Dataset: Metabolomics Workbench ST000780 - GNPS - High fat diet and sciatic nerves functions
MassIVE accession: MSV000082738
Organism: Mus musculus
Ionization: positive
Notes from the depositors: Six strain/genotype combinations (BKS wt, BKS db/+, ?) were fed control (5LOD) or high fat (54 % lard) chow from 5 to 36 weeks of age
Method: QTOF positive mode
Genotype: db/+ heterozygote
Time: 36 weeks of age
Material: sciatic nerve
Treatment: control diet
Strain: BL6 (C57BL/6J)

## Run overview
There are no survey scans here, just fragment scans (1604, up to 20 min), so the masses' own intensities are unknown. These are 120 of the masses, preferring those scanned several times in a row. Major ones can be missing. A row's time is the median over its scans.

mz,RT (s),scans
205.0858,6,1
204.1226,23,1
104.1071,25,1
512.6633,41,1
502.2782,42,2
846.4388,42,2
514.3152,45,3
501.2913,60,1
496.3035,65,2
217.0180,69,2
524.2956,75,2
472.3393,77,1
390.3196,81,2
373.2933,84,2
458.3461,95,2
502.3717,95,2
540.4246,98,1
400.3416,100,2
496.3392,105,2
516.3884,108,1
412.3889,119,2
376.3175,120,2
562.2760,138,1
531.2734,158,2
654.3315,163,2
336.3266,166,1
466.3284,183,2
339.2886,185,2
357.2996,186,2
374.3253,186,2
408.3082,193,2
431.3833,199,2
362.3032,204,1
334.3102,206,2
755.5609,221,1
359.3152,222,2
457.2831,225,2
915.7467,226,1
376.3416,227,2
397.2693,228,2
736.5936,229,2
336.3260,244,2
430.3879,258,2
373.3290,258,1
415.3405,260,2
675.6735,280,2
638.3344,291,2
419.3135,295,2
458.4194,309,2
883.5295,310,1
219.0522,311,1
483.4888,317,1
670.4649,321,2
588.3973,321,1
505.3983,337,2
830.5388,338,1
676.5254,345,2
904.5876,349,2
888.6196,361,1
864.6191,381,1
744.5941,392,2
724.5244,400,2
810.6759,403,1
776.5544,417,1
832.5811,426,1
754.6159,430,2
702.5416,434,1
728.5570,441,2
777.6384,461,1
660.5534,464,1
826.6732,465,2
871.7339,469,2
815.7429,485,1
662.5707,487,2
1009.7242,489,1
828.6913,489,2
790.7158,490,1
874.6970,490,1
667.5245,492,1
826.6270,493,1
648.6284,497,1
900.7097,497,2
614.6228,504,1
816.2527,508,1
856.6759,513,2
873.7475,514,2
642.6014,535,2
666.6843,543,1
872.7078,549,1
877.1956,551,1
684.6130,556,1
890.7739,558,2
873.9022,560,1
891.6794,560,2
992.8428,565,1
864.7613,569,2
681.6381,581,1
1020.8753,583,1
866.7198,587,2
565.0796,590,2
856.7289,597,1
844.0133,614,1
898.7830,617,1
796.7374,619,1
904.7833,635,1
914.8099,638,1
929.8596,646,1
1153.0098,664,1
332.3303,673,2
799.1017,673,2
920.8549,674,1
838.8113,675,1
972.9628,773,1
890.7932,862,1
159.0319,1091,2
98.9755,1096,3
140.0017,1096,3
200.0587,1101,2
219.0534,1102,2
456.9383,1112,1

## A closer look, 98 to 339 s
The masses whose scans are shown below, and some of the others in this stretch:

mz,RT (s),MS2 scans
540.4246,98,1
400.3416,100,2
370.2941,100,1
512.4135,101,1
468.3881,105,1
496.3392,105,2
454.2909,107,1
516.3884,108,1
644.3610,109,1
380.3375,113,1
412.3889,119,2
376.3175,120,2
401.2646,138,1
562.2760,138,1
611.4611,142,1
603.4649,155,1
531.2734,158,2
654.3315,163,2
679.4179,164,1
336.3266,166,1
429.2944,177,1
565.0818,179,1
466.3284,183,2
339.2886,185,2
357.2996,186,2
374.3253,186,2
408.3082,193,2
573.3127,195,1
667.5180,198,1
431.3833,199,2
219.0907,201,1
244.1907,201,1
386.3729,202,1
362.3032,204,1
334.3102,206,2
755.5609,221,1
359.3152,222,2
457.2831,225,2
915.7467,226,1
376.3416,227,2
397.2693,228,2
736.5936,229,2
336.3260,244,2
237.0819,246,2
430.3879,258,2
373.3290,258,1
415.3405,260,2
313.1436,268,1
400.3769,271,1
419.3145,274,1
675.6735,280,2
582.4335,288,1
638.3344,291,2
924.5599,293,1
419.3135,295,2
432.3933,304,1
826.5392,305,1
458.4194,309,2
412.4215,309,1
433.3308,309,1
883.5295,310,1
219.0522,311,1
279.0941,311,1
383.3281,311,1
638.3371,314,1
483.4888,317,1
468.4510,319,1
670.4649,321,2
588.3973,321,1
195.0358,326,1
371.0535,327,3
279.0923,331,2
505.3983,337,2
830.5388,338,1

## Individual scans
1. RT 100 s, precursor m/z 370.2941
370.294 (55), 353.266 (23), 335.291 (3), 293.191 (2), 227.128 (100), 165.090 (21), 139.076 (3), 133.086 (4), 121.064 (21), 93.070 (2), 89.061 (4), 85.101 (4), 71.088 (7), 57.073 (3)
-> Ion C21H40NO4+, likely [M+NH4]+ of C21H36O4; structure open. (p = 0.99).
Peaks:
- 370.294 C21H40NO4+ (precursor)
- 227.128 C12H19O4+
- 165.090 C10H13O2+
- 121.064 C8H9O+
Ranked candidates for C21H36O4 [M+NH4]+:
- 0.43 CCCCCCC(C)(C)c1ccc(OCCOCCOCCO)cc1
- 0.03 2-[2-[2-(4-nonylphenoxy)ethoxy]ethoxy]ethanol, CCCCCCCCCc1ccc(OCCOCCOCCO)cc1
- 0.54 something else

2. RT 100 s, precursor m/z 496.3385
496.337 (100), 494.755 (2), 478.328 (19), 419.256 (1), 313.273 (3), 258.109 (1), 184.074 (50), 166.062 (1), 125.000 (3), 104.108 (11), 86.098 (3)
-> [M+H]+ of LPC 16:0, C24H50NO7P (rule-based lipid annotation). The spectrum gives chain length, not branching or attachment site.
Peaks:
- 496.337 C24H51NO7P+ (precursor)
- 478.328 C24H49NO6P+
- 313.273 C19H37O3+
- 184.074 C5H15NO4P+
- 125.000 C2H6O4P+
- 104.108 C5H14NO+
- 86.098 C5H12N+

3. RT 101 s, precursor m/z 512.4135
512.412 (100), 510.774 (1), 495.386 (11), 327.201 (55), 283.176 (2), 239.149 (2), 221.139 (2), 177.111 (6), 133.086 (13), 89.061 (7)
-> Ion C26H58NO8+, likely [M+NH4]+ of C26H54O8; structure open. (p = 0.97). Class: Organooxygen compounds.
Peaks:
- 512.412 C26H58NO8+ (precursor)
- 495.386 C26H55O8+
- 327.201 C14H31O8+
- 283.176 C12H27O7+
- 177.111 C8H17O4+
- 133.086 C6H13O3+
- 89.061 C4H9O2+
Ranked candidates for C26H54O8 [M+NH4]+:
- 0.18 Dodecylheptaglycol, CCCCCCCCCCCCOCCOCCOCCOCCOCCOCCOCCO
- 0.07 CCCCCCCCCCC(C)OCCOCCOCCOCCOCCOCCOCCO (in silico)
- 0.06 CCCCCCCC(CCCC)OCCOCCOCCOCCOCCOCCOCCO
- 0.69 something else

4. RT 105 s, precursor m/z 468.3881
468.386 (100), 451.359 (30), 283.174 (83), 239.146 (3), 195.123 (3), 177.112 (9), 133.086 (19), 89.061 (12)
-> Ion C24H54NO7+, likely [M+NH4]+ of C24H50O7; structure open. (p = 0.98). Class: Organooxygen compounds.
Peaks:
- 468.386 C24H54NO7+ (precursor)
- 283.174 C12H27O7+
Ranked candidates for C24H50O7 [M+NH4]+:
- 0.45 Hexaethylene glycol monododecyl ether, CCCCCCCCCCCCOCCOCCOCCOCCOCCOCCO
- 0.04 CCCCCCCCCCC(C)OCCOCCOCCOCCOCCOCCO (in silico)
- 0.03 CCCCCCCC(CCCC)OCCOCCOCCOCCOCCOCCO
- 0.48 something else

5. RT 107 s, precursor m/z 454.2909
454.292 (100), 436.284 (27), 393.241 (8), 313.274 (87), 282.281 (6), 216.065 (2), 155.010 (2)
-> [M+H]+ of LPE 16:0, C21H44NO7P (rule-based lipid annotation).
Peaks:
- 454.292 C21H45NO7P+ (precursor)
- 436.284 C21H43NO6P+
- 393.241 C19H38O6P+
- 313.274 C19H37O3+
- 282.281 C18H36NO+

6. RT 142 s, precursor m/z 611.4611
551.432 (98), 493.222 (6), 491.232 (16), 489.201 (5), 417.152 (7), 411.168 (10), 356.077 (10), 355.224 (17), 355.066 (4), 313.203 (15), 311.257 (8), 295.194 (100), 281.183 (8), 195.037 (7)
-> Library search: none. Ranked ion formulas (unconfirmed): C34H63N2O7+ 0.11.

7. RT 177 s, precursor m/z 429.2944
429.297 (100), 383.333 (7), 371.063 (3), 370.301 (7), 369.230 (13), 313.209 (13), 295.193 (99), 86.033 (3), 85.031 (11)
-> Ion formula probably C25H42NaO4+. This ion alone may not settle the call.

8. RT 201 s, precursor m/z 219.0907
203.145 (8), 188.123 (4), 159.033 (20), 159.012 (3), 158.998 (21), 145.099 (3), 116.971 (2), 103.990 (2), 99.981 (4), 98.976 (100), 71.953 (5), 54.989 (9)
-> Reads as metal adduct ion. (p = 0.71)

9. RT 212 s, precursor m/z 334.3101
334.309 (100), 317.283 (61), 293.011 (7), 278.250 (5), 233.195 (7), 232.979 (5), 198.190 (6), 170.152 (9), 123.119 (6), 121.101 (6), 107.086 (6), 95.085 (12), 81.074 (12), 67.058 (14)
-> Ion formula probably C22H40NO+. This scan alone may not settle the call. (p = 0.78).
Peaks:
- 334.309 C22H40NO+ (precursor)
- 317.283 C22H37O+
- 278.250 C18H32NO+
- 121.101 C9H13+
- 107.086 C8H11+
- 95.085 C7H11+

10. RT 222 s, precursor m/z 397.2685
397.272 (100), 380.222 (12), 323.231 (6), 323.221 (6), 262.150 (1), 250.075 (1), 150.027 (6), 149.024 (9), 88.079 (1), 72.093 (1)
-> Ion formula probably C21H42KO4+. This ion alone may not settle the call.

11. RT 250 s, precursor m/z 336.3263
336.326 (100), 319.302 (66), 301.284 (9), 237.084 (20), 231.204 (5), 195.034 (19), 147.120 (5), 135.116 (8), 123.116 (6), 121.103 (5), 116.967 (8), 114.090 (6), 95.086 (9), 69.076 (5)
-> Ion formula probably C22H42NO+. (p = 0.70).
Peaks:
- 336.326 C22H42NO+ (precursor)
- 319.302 C22H39O+
- 135.116 C10H15+
- 123.116 C9H15+
- 95.086 C7H11+

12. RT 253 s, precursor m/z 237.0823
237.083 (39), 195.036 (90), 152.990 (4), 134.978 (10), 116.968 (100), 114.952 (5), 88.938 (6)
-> Reads as inorganic or metal-containing ion. (p = 0.93)

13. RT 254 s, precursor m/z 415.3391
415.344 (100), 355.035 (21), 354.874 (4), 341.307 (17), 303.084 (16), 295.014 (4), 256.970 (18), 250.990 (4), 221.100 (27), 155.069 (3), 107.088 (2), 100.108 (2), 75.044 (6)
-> Ion formula probably C24H47O5+. This scan alone may not settle the call.

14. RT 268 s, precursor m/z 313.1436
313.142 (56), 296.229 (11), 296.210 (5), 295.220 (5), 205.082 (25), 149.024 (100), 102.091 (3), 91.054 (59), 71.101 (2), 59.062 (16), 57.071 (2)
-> Tentatively Benzyl butyl phthalate, CCCCOC(=O)c1ccccc1C(=O)OCc1ccccc1 or a related isomer (C19H20O4, [M+H]+). (p = 0.69). Class: Benzene and substituted derivatives. This scan alone may not settle the call.
Peaks:
- 313.142 C19H21O4+ (precursor)
- 149.024 C8H5O3+
- 91.054 C7H7+

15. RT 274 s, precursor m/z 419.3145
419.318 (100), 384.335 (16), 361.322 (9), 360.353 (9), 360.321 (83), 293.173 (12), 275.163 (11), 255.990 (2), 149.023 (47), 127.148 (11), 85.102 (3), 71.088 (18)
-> Composition C26H43O4+; not identified further.

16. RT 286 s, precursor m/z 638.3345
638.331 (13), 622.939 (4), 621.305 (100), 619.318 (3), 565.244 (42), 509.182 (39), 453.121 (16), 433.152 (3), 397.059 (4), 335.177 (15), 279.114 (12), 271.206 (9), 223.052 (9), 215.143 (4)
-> Ion formula probably C33H54NO7P2+. (p = 0.59).
Peaks:
- 638.331 C33H54NO7P2+ (precursor)
- 565.244 C29H43O7P2+
- 509.182 C25H35O7P2+
- 453.121 C21H27O7P2+
- 271.206 C19H27O+
- 223.052 C11H12O3P+
Ranked candidates for C33H50O7P2 [M+NH4]+:
- 0.39 CC(C)(C)c1ccc(OP2OCC3(CO2)COP(=O)(Oc2ccc(C(C)(C)C)cc2C(C)(C)C)OC3)c(C(C)(C)C)c1
- 0.61 something else

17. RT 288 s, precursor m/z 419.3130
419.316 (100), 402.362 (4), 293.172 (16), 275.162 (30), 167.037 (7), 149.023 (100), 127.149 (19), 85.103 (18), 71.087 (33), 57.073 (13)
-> Ion formula probably C26H43O4+. This spectrum alone may not be enough to confirm it. (p = 0.58).
Peaks:
- 419.316 C26H43O4+ (precursor)
- 149.023 C8H5O3+
- 127.149 C9H19+
Ranked candidates for C26H42O4 [M+H]+:
- 0.21 Diisononyl phthalate, CC(C)CCCCCCOC(=O)c1ccccc1C(=O)OCCCCCCC(C)C
- 0.08 Bis(3,5,5-trimethylhexyl) phthalate, CC(CCOC(=O)c1ccccc1C(=O)OCCC(C)CC(C)(C)C)CC(C)(C)C
- 0.03 bis(2,4-dimethylheptyl) benzene-1,2-dicarboxylate, CCCC(C)CC(C)COC(=O)c1ccccc1C(=O)OCC(C)CC(C)CCC
- 0.03 Dinonyl phthalate, CCCCCCCCCOC(=O)c1ccccc1C(=O)OCCCCCCCCC
- 0.65 something else

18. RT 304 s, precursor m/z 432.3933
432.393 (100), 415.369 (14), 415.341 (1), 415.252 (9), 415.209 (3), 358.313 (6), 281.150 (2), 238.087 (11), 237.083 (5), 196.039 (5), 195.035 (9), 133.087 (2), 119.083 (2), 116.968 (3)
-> Ion formula probably C27H50N3O+.

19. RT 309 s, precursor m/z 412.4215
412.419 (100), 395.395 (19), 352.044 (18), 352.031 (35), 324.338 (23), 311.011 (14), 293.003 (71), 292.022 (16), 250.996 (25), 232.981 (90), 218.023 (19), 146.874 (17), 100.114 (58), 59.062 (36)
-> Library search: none. No formula scored well. Neutral losses: NH3 to 395.395.

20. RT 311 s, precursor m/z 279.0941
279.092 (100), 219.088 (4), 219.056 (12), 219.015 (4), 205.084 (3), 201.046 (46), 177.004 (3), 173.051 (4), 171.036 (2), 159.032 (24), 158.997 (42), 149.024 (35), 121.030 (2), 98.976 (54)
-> Composition C18H16OP+; not identified further. Much of the strong signal is not assigned to this ion.

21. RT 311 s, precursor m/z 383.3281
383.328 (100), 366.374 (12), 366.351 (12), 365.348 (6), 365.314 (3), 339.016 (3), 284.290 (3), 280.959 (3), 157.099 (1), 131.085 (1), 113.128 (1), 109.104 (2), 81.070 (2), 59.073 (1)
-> Ion formula probably C27H43O+. This scan alone may not settle the call.

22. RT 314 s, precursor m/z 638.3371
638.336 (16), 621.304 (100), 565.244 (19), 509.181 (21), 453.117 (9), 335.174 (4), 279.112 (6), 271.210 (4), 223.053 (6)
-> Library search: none. No formula scored well.

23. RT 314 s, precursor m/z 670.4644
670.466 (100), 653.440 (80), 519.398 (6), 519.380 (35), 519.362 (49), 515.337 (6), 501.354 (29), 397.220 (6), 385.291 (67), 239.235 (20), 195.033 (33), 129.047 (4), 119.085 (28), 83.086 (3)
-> Ion formula probably C40H64NO7+. (p = 0.62).
Peaks:
- 670.466 C40H64NO7+ (precursor)
- 653.440 C40H61O7+
- 519.398 C39H51+
- 519.380 C35H51O3+
- 515.337 C31H47O6+
- 501.354 C31H49O5+
- 397.220 C21H33O7+
- 119.085 C9H11+
- 83.086 C6H11+

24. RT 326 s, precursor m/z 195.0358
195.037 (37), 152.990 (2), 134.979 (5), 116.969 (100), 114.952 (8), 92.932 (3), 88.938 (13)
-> Reads as inorganic or metal-containing ion. (p = 0.80)

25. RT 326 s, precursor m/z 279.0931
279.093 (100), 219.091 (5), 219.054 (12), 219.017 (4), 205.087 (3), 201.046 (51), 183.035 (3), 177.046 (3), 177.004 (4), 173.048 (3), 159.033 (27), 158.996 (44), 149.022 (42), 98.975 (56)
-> Composition C18H16OP+; not identified further. Much of the strong signal is not assigned to this ion.

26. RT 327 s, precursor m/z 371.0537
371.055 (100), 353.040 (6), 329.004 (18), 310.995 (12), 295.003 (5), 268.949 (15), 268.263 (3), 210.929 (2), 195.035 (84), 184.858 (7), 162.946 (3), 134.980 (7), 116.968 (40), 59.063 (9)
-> Reads as metal adduct ion. (p = 0.78)

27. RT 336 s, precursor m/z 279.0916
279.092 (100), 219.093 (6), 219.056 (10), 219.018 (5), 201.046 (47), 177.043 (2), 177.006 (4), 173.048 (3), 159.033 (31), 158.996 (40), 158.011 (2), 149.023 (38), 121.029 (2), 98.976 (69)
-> Reads as metal adduct ion. (p = 0.56)

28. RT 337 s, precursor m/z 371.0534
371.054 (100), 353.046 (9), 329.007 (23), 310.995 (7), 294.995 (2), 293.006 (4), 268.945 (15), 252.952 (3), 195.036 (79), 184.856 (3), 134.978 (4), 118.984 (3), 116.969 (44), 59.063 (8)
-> Reads as metal adduct ion. (p = 0.78)

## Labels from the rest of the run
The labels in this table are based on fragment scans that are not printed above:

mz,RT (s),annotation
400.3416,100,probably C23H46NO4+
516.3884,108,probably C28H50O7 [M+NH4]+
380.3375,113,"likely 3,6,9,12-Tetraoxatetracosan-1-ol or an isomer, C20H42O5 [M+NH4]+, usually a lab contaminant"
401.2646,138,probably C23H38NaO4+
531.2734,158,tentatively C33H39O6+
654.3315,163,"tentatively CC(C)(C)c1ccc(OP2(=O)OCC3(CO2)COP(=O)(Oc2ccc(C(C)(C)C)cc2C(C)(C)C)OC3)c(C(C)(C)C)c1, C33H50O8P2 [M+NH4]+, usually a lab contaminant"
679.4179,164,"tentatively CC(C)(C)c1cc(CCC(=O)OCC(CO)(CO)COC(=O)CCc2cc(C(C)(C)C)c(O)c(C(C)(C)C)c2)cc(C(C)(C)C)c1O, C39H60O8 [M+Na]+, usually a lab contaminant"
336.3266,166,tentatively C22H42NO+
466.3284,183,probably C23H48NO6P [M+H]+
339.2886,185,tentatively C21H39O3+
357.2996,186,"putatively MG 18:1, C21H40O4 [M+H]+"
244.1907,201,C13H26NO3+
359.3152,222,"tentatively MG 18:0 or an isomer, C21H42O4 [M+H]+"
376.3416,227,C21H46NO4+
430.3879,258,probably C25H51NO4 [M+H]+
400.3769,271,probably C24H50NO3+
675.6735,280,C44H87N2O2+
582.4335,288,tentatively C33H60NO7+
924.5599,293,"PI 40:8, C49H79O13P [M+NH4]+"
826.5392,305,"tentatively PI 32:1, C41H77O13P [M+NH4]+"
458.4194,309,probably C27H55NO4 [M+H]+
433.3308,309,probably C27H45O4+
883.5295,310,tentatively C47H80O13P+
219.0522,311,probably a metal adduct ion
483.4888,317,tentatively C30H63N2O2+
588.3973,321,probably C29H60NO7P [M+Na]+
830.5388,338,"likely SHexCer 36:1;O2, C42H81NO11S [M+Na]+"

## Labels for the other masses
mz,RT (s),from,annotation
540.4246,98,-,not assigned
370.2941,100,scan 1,probably C21H36O4 [M+NH4]+
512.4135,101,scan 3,probably C26H54O8 [M+NH4]+
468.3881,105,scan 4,probably C24H50O7 [M+NH4]+
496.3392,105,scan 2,"LPC 16:0, C24H50NO7P [M+H]+"
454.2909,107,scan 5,"LPE 16:0, C21H44NO7P [M+H]+"
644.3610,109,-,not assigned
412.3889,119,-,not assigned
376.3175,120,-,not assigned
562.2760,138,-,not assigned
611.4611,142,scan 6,not assigned
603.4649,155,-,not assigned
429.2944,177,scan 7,tentatively C25H42NaO4+
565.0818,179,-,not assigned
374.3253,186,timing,probably [M+NH4]+ of the molecule that gives 357.2996 (putatively MG 18:1)
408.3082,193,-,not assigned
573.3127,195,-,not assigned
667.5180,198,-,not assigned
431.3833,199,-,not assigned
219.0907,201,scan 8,probably a metal adduct ion
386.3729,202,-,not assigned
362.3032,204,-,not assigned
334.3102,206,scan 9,tentatively C22H40NO+
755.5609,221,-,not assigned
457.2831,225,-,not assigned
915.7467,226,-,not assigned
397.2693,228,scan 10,tentatively C21H42KO4+
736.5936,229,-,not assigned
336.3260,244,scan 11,tentatively C22H42NO+
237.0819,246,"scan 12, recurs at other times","probably an inorganic or metal-containing ion (perhaps background, or a peak's tail)"
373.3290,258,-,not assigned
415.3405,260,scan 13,tentatively C24H47O5+
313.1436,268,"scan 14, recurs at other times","tentatively Benzyl butyl phthalate or an isomer, C19H20O4 [M+H]+, usually a lab contaminant (perhaps background, or a peak's tail)"
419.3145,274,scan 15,probably C26H43O4+
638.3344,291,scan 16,tentatively C33H54NO7P2+
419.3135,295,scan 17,tentatively C26H43O4+
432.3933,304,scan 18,tentatively C27H50N3O+
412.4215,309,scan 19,not assigned
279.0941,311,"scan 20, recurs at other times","probably C18H16OP+ (the spectrum may be mixed) (perhaps background, or a peak's tail)"
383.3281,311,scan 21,tentatively C27H43O+
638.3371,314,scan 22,not assigned
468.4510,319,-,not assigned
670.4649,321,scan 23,tentatively C40H64NO7+
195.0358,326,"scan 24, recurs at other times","probably an inorganic or metal-containing ion (perhaps background, or a peak's tail)"
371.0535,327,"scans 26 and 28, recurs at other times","probably a metal adduct ion (perhaps background, or a peak's tail)"
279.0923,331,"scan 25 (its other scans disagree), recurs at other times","probably C18H16OP+ (the spectrum may be mixed) (perhaps background, or a peak's tail)"
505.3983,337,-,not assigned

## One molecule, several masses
- At 186 s, 2 masses probably come from one molecule, putatively MG 18:1 (C21H40O4): 357.2996 [M+H]+ and 374.3253 [M+NH4]+.